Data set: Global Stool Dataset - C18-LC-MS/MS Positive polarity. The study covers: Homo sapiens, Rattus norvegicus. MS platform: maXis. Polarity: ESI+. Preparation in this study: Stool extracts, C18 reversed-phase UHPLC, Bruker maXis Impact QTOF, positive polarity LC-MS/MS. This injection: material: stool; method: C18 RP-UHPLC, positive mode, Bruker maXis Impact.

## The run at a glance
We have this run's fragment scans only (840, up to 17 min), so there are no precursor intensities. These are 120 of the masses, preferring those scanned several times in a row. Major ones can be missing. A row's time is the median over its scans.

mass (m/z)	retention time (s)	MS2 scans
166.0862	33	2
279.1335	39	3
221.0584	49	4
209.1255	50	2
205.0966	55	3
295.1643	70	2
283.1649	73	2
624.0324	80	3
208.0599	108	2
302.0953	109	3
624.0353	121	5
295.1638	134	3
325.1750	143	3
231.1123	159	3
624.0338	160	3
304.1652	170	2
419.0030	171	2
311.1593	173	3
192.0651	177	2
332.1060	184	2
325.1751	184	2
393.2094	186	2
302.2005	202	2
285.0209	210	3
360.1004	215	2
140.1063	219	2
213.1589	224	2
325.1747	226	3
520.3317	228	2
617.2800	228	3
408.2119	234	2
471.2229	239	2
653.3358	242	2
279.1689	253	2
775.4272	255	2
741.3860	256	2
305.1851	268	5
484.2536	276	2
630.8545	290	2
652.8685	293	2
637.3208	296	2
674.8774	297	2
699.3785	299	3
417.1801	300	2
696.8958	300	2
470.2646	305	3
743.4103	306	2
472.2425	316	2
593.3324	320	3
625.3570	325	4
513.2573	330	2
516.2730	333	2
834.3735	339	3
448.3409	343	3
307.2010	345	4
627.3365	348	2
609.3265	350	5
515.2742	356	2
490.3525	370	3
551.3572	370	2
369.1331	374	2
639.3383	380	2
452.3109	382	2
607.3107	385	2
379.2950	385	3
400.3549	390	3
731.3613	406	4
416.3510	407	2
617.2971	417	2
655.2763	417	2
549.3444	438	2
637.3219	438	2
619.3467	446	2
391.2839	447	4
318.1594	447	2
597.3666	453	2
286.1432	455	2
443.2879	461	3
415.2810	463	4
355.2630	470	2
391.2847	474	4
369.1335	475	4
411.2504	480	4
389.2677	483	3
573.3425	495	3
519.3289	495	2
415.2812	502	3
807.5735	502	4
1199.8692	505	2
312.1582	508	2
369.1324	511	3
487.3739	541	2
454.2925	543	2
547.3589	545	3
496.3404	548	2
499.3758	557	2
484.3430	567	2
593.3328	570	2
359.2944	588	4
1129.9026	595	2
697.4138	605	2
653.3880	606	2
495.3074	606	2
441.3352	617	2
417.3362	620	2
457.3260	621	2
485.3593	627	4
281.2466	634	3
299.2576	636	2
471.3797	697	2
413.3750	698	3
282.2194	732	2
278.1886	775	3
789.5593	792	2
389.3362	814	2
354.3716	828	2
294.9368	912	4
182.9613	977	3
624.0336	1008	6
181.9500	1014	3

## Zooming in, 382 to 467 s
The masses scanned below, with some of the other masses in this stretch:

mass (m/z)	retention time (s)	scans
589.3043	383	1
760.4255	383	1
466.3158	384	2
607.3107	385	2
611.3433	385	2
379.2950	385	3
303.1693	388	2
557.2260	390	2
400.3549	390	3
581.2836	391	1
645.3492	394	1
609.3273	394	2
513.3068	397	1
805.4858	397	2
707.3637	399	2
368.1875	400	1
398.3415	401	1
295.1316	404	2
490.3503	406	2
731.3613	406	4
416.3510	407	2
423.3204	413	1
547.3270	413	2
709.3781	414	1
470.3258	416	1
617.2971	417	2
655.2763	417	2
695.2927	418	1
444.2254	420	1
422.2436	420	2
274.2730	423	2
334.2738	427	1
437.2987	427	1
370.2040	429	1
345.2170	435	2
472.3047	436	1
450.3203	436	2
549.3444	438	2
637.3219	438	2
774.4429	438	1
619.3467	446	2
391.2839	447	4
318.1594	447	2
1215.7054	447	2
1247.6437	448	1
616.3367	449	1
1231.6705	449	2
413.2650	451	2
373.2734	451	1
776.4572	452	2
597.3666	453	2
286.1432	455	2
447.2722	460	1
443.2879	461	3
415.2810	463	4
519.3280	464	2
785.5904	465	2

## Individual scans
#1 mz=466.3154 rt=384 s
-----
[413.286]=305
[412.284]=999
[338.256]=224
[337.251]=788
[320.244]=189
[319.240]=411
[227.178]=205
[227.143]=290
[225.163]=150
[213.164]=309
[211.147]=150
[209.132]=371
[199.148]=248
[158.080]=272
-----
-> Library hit: glycocholic acid; C26H43NO6; [M+H]+; CC(CCC(=O)NCC(=O)O)C1CCC2C3C(O)CC4CC(O)CCC4(C)C3CC(O)C12C. The isomer glycohyocholic acid (CC(CCC(=O)NCC(=O)O)C1CCC2C3C(O)C(O)C4CC(O)CCC4(C)C3CCC12C) fits about as well.
Fragment ions:
- 199.148 C15H19+
- 209.132 C16H17+
- 211.147 C16H19+
- 213.164 C16H21+
- 225.163 C17H21+
- 227.143 C16H19O+
- 227.178 C17H23+
- 319.240 C24H31+
- 337.251 C24H33O+
- 412.284 C26H38NO3+ (3 H2O lost)

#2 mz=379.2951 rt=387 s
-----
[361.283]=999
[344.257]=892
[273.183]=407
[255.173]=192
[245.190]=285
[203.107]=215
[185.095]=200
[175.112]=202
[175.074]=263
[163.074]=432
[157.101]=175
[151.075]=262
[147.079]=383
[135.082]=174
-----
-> Likely formula C22H38N2O3 ([M+H]+, ion C22H39N2O3+). (p = 0.77).
Fragment ions:
- 147.079 C10H11O+
- 151.075 C9H11O2+
- 157.101 C12H13+
- 163.074 C10H11O2+
- 175.074 C11H11O2+
- 175.112 C12H15O+
- 185.095 C13H13O+
- 203.107 C13H15O2+
- 245.190 C17H25O+ (C5H14N2O2 lost)
- 344.257 C22H34NO2+ (H2O + NH3 lost)
- 361.283 C22H37N2O2+ (H2O lost)

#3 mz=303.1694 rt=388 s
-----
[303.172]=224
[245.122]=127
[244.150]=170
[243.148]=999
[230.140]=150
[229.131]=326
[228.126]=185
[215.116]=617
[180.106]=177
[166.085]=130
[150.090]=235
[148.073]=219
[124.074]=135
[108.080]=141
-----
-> [M+H]+ of C17H22N2O3; a weak lead is CCC1=C(C)C(=O)NC1=Cc1[nH]c(C)c(CCC(=O)O)c1C or something close to it. (p = 0.51). Likely class: Tetrapyrroles and derivatives.
Ranked candidates for C17H22N2O3 [M+H]+:
- CCC1=C(C)C(=O)NC1=Cc1[nH]c(C)c(CCC(=O)O)c1C (0.19)
- CCC1=C(CC)C(=Cc2[nH]cc(CCC(=O)O)c2C)NC1=O (0.04)
- CCC1=C(C)C(=O)NC1=Cc1cc(C)c(CCCC(=O)O)[nH]1 (0.03)
- none of these (0.74)
Fragment ions:
- 108.080 C7H10N+ (C10H13NO3 lost)
- 150.090 C9H12NO+ (C8H11NO2 lost)
- 166.085 C9H12NO2+ (C8H11NO lost)
- 215.116 C13H15N2O+ (C4H8O2 lost)
- 228.126 C14H16N2O+•
- 230.140 C14H18N2O+•
- 243.148 C15H19N2O+ (C2H4O2 lost)
- 303.172 precursor

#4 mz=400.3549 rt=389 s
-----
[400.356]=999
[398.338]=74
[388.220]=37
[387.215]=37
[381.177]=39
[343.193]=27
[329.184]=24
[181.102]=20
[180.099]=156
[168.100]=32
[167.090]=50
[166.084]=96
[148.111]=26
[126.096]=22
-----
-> By mass alone: 148.111 C10H14N+. No formula scored well. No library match.

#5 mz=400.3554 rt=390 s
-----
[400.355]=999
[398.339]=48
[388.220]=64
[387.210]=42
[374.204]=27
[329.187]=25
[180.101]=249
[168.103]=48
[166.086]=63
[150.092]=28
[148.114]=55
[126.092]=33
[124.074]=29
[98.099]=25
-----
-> Ion formula probably C27H46NO+. A better scan would help confirm this.

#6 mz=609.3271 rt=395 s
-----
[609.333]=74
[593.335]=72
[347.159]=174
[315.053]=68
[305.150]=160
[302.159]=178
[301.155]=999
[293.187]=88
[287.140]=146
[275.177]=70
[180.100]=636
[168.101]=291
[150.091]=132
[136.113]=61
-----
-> Likely formula C33H44N4O7 ([M+H]+, ion C33H45N4O7+). (p = 0.91).
Fragment ions:
- 150.091 C9H12NO+
- 168.101 C9H14NO2+
- 180.100 C8H12N4O+•
- 275.177 C21H23+
- 287.140 C19H17N3+•
- 301.155 C17H21N2O3+
- 305.150 C16H21N2O4+
- 347.159 C18H23N2O5+

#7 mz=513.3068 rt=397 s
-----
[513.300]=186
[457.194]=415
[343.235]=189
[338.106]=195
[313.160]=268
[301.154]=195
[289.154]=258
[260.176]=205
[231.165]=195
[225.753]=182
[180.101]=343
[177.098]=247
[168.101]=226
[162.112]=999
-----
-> By mass alone: 162.112 C7H16NO3+. No formula scored well. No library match.

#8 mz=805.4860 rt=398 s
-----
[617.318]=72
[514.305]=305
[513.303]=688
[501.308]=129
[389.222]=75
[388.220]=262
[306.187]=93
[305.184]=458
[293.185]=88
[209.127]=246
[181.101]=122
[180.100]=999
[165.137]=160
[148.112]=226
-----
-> By mass alone: 165.137 C10H17N2+, 148.112 C10H14N+. No formula scored well. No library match.

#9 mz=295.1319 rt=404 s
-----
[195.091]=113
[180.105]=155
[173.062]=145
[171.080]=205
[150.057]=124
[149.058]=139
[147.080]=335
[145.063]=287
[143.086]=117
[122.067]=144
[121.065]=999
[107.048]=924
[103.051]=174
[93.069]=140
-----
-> Ion formula probably C19H19O3+. (p = 0.89).
Ranked candidates for C19H20O4 [M+H-H2O]+:
- m-(beta-Acetyl-alpha-ethyl-p-hydroxyphenethyl)benzoic acid, CCC(c1cccc(C(=O)O)c1)C(C(C)=O)c1ccc(O)cc1 (0.14)
- none of these (0.86)
Fragment ions:
- 93.069 C7H9+
- 107.048 C7H7O+ (C12H12O2 lost)
- 121.065 C8H9O+ (C11H10O2 lost)
- 147.080 C10H11O+ (C9H8O2 lost)
- 171.080 C12H11O+ (C7H8O2 lost)

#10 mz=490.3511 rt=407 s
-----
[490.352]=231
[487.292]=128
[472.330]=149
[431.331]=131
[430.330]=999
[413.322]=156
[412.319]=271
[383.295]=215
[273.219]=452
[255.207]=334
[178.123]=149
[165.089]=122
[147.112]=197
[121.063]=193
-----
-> Ion formula probably C29H48NO5+. (p = 0.80).
Ranked candidates for C29H47NO5 [M+H]+:
- CC(=O)OC1CC2C3CCC4C(=O)C(O)CCC4(C)C3CCC2(C)C1C(C)C1NCC(C)CC1O (0.14)
- CC(=O)OC1CC(CO)CNC12OC1CC3C4CCC5CC(O)CCC5(C)C4CCC3(C)C1C2C (in silico) (0.03)
- none of these (0.83)
Fragment ions:
- 121.063 C8H9O+
- 273.219 C19H29O+
- 383.295 C26H39O2+ (C3H9NO3 lost)
- 412.319 C27H42NO2+ (C2H6O3 lost)
- 430.330 C27H44NO3+ (C2H4O2 lost)
- 490.352 precursor

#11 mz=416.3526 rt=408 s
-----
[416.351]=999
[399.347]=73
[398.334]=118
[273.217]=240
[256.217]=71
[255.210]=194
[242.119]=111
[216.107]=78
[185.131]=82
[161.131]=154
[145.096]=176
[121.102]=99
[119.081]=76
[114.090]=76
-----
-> Ion formula probably C27H46NO2+.

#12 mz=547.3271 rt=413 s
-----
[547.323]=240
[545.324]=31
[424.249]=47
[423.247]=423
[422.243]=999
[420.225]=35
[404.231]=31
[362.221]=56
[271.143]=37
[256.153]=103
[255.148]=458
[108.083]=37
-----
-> Likely formula C32H42N4O4 ([M+H]+, ion C32H43N4O4+). (p = 0.78). Likely class: Tetrapyrroles and derivatives.
Fragment ions:
- 255.148 C16H19N2O+
- 362.221 C23H28N3O+ (C9H15NO3 lost)
- 422.243 C25H32N3O3+ (C7H11NO lost)
- 547.323 precursor

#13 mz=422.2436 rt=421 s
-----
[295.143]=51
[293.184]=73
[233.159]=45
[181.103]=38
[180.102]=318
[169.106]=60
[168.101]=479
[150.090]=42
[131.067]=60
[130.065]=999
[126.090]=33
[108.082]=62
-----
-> Likely formula C25H31N3O3 ([M+H]+, ion C25H32N3O3+). (p = 0.88).
Fragment ions:
- 130.065 C9H8N+
- 150.090 C9H12NO+
- 168.101 C9H14NO2+
- 180.102 C10H14NO2+
- 293.184 C16H25N2O3+ (C9H7N lost)
- 295.143 C18H19N2O2+ (C7H13NO lost)

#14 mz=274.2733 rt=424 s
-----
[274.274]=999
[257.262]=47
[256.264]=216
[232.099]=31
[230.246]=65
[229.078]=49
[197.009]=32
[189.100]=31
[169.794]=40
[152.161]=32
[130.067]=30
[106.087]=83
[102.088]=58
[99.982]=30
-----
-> Ion formula C16H36NO2+; adduct and structure open.

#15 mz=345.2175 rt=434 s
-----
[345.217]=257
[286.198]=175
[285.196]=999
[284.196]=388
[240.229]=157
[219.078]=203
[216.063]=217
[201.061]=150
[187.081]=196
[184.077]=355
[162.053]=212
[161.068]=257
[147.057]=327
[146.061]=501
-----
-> Mass differences fit C2H4O2 to 285.196. No formula scored well. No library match.

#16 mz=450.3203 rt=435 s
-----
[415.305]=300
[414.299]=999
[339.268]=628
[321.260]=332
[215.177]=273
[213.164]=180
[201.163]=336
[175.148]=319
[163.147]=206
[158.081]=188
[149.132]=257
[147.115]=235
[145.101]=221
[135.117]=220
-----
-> [M+H]+ of C26H43NO5, probably Glycoursodeoxycholic acid, CC(CCC(=O)NCC(=O)O)C1CCC2C3C(O)CC4CC(O)CCC4(C)C3CCC12C. (p = 0.81).
Ranked candidates for C26H43NO5 [M+H]+:
- Glycoursodeoxycholic acid, CC(CCC(=O)NCC(=O)O)C1CCC2C3C(O)CC4CC(O)CCC4(C)C3CCC12C (0.81)
- glycodeoxycholic acid, CC(CCC(=O)NCC(=O)O)C1CCC2C3CCC4CC(O)CCC4(C)C3CC(O)C12C (0.03)
- none of these (0.16)
Fragment ions:
- 135.117 C10H15+
- 145.101 C11H13+
- 149.132 C11H17+
- 158.081 C7H12NO3+ (piece *C(C)CCC(=O)NCC(=O)O)
- 163.147 C12H19+
- 175.148 C13H19+
- 201.163 C15H21+
- 213.164 C16H21+
- 339.268 C24H35O+
- 414.299 C26H40NO3+ (2 H2O lost)

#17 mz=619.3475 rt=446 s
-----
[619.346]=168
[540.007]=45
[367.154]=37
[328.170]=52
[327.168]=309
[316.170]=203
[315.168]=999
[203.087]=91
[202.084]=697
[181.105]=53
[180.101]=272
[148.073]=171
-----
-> [M+Na]+ of C33H48N4O6, probably Stercobilinogen, CCC1C(=O)NC(Cc2[nH]c(Cc3[nH]c(CC4NC(=O)C(C)C4CC)c(C)c3CCC(=O)O)c(CCC(=O)O)c2C)C1C. (p = 0.72). Likely class: Tetrapyrroles and derivatives.
Ranked candidates for C33H48N4O6 [M+Na]+:
- Stercobilinogen, CCC1C(=O)NC(Cc2[nH]c(Cc3[nH]c(CC4NC(=O)C(C)C4CC)c(C)c3CCC(=O)O)c(CCC(=O)O)c2C)C1C (0.72)
- none of these (0.28)
Fragment ions:
- 148.073 C7H11NNaO+
- 180.101 C10H14NO2+
- 202.084 C10H13NNaO2+
- 619.346 precursor

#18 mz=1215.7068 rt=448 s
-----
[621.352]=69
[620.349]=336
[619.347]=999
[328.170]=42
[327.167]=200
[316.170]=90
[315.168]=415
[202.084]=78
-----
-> Elutes with scan 17, and the two masses fit one molecule, C33H48N4O6, as [M+Na]+ there and [2M+Na]+ here. That would make the ion C66H96N8NaO12+.

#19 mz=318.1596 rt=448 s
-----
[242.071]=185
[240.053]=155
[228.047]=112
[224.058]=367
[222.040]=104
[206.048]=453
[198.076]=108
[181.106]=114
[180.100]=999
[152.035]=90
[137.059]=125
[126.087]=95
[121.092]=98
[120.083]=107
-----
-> No formula scored well. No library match.

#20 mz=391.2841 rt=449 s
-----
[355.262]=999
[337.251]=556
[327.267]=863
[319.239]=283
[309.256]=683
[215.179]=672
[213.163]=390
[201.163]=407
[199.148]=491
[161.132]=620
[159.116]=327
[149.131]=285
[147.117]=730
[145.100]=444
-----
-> 12-Ketolithocholic acid, C24H38O4, [M+H]+, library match (level 2). SMILES CC(CCC(=O)O)C1CCC2C3CCC4CC(O)CCC4(C)C3CC(=O)C12C.
Fragment ions:
- 145.100 C11H13+
- 147.117 C11H15+
- 149.131 C11H17+
- 159.116 C12H15+
- 161.132 C12H17+
- 199.148 C15H19+ (C9H20O4 lost)
- 201.163 C15H21+ (C9H18O4 lost)
- 213.163 C16H21+ (C8H18O4 lost)
- 215.179 C16H23+ (C8H16O4 lost)
- 309.256 C23H33+
- 327.267 C23H35O+ (CH2O2 + H2O lost)
- 337.251 C24H33O+ (3 H2O lost)
- 355.262 C24H35O2+ (2 H2O lost)

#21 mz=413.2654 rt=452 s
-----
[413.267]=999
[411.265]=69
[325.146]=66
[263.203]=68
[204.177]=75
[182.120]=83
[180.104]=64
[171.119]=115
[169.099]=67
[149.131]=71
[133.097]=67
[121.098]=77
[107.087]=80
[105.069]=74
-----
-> Elutes with scan 20, and the two masses fit one molecule, C24H38O4, as [M+H]+ there and [M+Na]+ here. That would make the ion C24H38NaO4+.

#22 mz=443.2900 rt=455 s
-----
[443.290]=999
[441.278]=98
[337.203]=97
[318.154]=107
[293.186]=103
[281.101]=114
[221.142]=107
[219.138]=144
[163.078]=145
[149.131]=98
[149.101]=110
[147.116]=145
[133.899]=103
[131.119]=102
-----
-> [M+H]+ of C26H38N2O4; best candidate, uncertain: alnespirone, CCCN(CCCCN1C(=O)CC2(CCCC2)CC1=O)C1COc2cccc(OC)c2C1.

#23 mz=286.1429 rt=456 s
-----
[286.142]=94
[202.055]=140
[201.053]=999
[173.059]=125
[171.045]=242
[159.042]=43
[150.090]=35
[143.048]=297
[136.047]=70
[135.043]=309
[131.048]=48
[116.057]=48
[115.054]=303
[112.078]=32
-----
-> Ion formula C17H20NO3+; adduct and structure open. (p = 1.00). Likely class: Benzodioxoles.
Fragment ions:
- 115.054 C9H7+ (C8H13NO3 lost)
- 131.048 C9H7O+ (C8H13NO2 lost)
- 135.043 C8H7O2+ (C9H13NO lost)
- 143.048 C10H7O+ (C7H13NO2 lost)
- 173.059 C11H9O2+ (C6H11NO lost)
- 201.053 C12H9O3+ (C5H11N lost)
- 286.142 precursor

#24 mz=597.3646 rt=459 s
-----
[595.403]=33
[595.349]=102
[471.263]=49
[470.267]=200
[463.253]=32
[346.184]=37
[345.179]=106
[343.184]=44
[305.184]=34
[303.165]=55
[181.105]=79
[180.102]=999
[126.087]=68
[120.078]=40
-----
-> Likely formula C33H48N4O6 ([M+H]+, ion C33H49N4O6+). (p = 0.87). Likely class: Tetrapyrroles and derivatives.
Ranked candidates for C33H48N4O6 [M+H]+:
- Stercobilinogen, CCC1C(=O)NC(Cc2[nH]c(Cc3[nH]c(CC4NC(=O)C(C)C4CC)c(C)c3CCC(=O)O)c(CCC(=O)O)c2C)C1C (0.61)
- none of these (0.39)
Fragment ions:
- 180.102 C10H14NO2+
- 303.165 C12H23N4O5+
- 343.184 C16H27N2O6+
- 345.179 C19H25N2O4+
- 470.267 C31H36NO3+
- 471.263 C30H35N2O3+

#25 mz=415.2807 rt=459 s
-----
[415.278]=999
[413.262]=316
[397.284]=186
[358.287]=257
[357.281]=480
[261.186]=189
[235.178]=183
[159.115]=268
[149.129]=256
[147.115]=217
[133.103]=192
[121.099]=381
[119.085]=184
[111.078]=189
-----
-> Ion formula C24H40NaO4+; adduct and structure open. (p = 0.98). Likely class: Steroids and steroid derivatives.
Fragment ions:
- 111.078 C5H12NaO+
- 119.085 C9H11+
- 358.287 C24H38O2+•
- 415.278 precursor

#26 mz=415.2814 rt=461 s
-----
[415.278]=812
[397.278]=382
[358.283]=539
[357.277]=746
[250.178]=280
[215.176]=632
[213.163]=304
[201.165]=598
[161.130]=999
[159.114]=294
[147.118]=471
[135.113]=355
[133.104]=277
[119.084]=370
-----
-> [M+Na]+ of C24H40O4; a weak lead is Hyodeoxycholic acid, CC(CCC(=O)O)C1CCC2C3CC(O)C4CC(O)CCC4(C)C3CCC12C or something close to it.

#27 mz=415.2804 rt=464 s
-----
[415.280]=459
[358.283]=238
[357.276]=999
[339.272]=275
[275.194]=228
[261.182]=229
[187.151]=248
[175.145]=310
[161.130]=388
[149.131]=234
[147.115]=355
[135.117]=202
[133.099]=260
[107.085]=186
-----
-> [M+Na]+ of C24H40O4: ChenoDeoxyCholic acid, CC(CCC(=O)O)C1CCC2C3C(O)CC4CC(O)CCC4(C)C3CCC12C, or an isomer much like it. (p = 0.90). Likely class: Steroids and steroid derivatives.
Fragment ions:
- 107.085 C8H11+
- 135.117 C10H15+
- 147.115 C11H15+
- 149.131 C11H17+
- 261.182 C15H26NaO2+ (C9H14O2 lost)
- 415.280 precursor

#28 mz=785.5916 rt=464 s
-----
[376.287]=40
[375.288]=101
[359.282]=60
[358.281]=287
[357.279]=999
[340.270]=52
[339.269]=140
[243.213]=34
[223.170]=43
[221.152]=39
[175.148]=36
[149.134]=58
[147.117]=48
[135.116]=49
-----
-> Appears at about the same time as scan 27, and together they fit one molecule, C24H40O4, as [M+Na]+ there and [2M+H]+ here. That would make the ion C48H81O8+.
Fragment ions:
- 135.116 C10H15+
- 339.269 C24H35O+
- 357.279 C24H37O2+
- 375.288 C24H39O3+

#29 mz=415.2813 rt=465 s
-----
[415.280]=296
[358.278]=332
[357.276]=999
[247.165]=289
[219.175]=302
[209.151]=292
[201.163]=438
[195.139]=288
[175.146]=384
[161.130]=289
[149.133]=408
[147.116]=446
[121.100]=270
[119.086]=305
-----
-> [M+Na]+ of C24H40O4; a weak lead is Deoxycholic acid, CC(CCC(=O)O)C1CCC2C3CCC4CC(O)CCC4(C)C3CC(O)C12C or something close to it. (p = 0.62). Likely class: Steroids and steroid derivatives.
Ranked candidates for C24H40O4 [M+Na]+:
- Deoxycholic acid, CC(CCC(=O)O)C1CCC2C3CCC4CC(O)CCC4(C)C3CC(O)C12C (0.07)
- Hyodeoxycholic acid, CC(CCC(=O)O)C1CCC2C3CC(O)C4CC(O)CCC4(C)C3CCC12C (0.04)
- CC(CCC(=O)O)C1CCC2C1C(C)CC1C2C(O)CC2CC(O)CCC21C (0.04)
- ChenoDeoxyCholic acid, CC(CCC(=O)O)C1CCC2C3C(O)CC4CC(O)CCC4(C)C3CCC12C (0.04)
- none of these (0.81)
Fragment ions:
- 119.086 C9H11+
- 121.100 C9H13+
- 147.116 C11H15+
- 175.146 C13H19+
- 201.163 C15H21+
- 209.151 C11H22NaO2+
- 247.165 C14H24NaO2+ (C10H16O2 lost)

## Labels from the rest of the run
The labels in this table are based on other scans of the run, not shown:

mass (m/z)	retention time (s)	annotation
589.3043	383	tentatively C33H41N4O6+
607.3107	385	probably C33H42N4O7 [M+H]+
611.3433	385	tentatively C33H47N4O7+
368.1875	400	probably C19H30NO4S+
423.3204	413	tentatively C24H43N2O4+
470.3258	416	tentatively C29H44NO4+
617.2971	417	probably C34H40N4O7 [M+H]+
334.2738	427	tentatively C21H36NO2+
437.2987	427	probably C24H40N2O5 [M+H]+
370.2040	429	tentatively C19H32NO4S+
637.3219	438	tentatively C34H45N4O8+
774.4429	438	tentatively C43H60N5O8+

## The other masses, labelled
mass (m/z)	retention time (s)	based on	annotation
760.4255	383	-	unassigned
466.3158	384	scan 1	putatively glycocholic acid or an isomer, C26H43NO6 [M+H]+
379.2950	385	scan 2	probably C22H38N2O3 [M+H]+
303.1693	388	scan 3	tentatively CCC1=C(C)C(=O)NC1=Cc1[nH]c(C)c(CCC(=O)O)c1C or an isomer, C17H22N2O3 [M+H]+
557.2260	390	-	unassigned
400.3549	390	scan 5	tentatively C27H46NO+
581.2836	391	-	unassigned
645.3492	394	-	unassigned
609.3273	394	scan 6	probably C33H44N4O7 [M+H]+
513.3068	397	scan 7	unassigned
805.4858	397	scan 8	unassigned
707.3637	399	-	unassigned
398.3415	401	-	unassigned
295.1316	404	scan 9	tentatively C19H19O3+
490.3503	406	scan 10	tentatively C29H48NO5+
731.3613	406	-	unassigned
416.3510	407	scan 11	tentatively C27H46NO2+
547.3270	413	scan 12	probably C32H42N4O4 [M+H]+
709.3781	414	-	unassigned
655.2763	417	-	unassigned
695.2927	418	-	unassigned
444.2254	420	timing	probably [M+Na]+ of the molecule that gives 422.2436 (C25H31N3O3)
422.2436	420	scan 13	probably C25H31N3O3 [M+H]+
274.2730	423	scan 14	probably C16H36NO2+
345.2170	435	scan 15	unassigned
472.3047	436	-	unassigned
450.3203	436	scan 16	likely Glycoursodeoxycholic acid, C26H43NO5 [M+H]+
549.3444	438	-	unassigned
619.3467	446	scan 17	likely Stercobilinogen, C33H48N4O6 [M+Na]+
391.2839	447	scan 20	putatively 12-Ketolithocholic acid, C24H38O4 [M+H]+
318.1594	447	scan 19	unassigned
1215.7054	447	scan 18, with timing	probably [2M+Na]+ of the molecule that gives 619.3467 (likely Stercobilinogen)
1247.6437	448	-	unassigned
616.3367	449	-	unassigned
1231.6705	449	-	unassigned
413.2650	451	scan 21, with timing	probably [M+Na]+ of the molecule that gives 391.2839 (putatively 12-Ketolithocholic acid)
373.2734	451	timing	probably [M+H-H2O]+ of the molecule that gives 391.2839 (putatively 12-Ketolithocholic acid)
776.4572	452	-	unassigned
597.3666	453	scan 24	probably C33H48N4O6 [M+H]+
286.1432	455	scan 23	C17H20NO3+
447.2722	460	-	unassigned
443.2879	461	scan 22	tentatively alnespirone, C26H38N2O4 [M+H]+
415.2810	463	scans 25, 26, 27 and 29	ChenoDeoxyCholic acid or an isomer, C24H40O4 [M+Na]+
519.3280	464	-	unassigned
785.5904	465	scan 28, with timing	probably [2M+H]+ of the molecule that gives 415.2810 (ChenoDeoxyCholic acid or an isomer)

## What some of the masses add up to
- At 420 s, 2 masses probably come from one molecule, C25H31N3O3: 422.2436 [M+H]+ and 444.2254 [M+Na]+.
- At 446 s, 2 masses probably come from one molecule, likely Stercobilinogen (C33H48N4O6): 619.3467 [M+Na]+ and 1215.7054 [2M+Na]+.
- At 447 s, 3 masses probably come from one molecule, putatively 12-Ketolithocholic acid (C24H38O4): 391.2839 [M+H]+, 413.2650 [M+Na]+ and 373.2734 [M+H-H2O]+.
- At 463 s, 2 masses probably come from one molecule, ChenoDeoxyCholic acid or an isomer (C24H40O4): 415.2810 [M+Na]+ and 785.5904 [2M+H]+.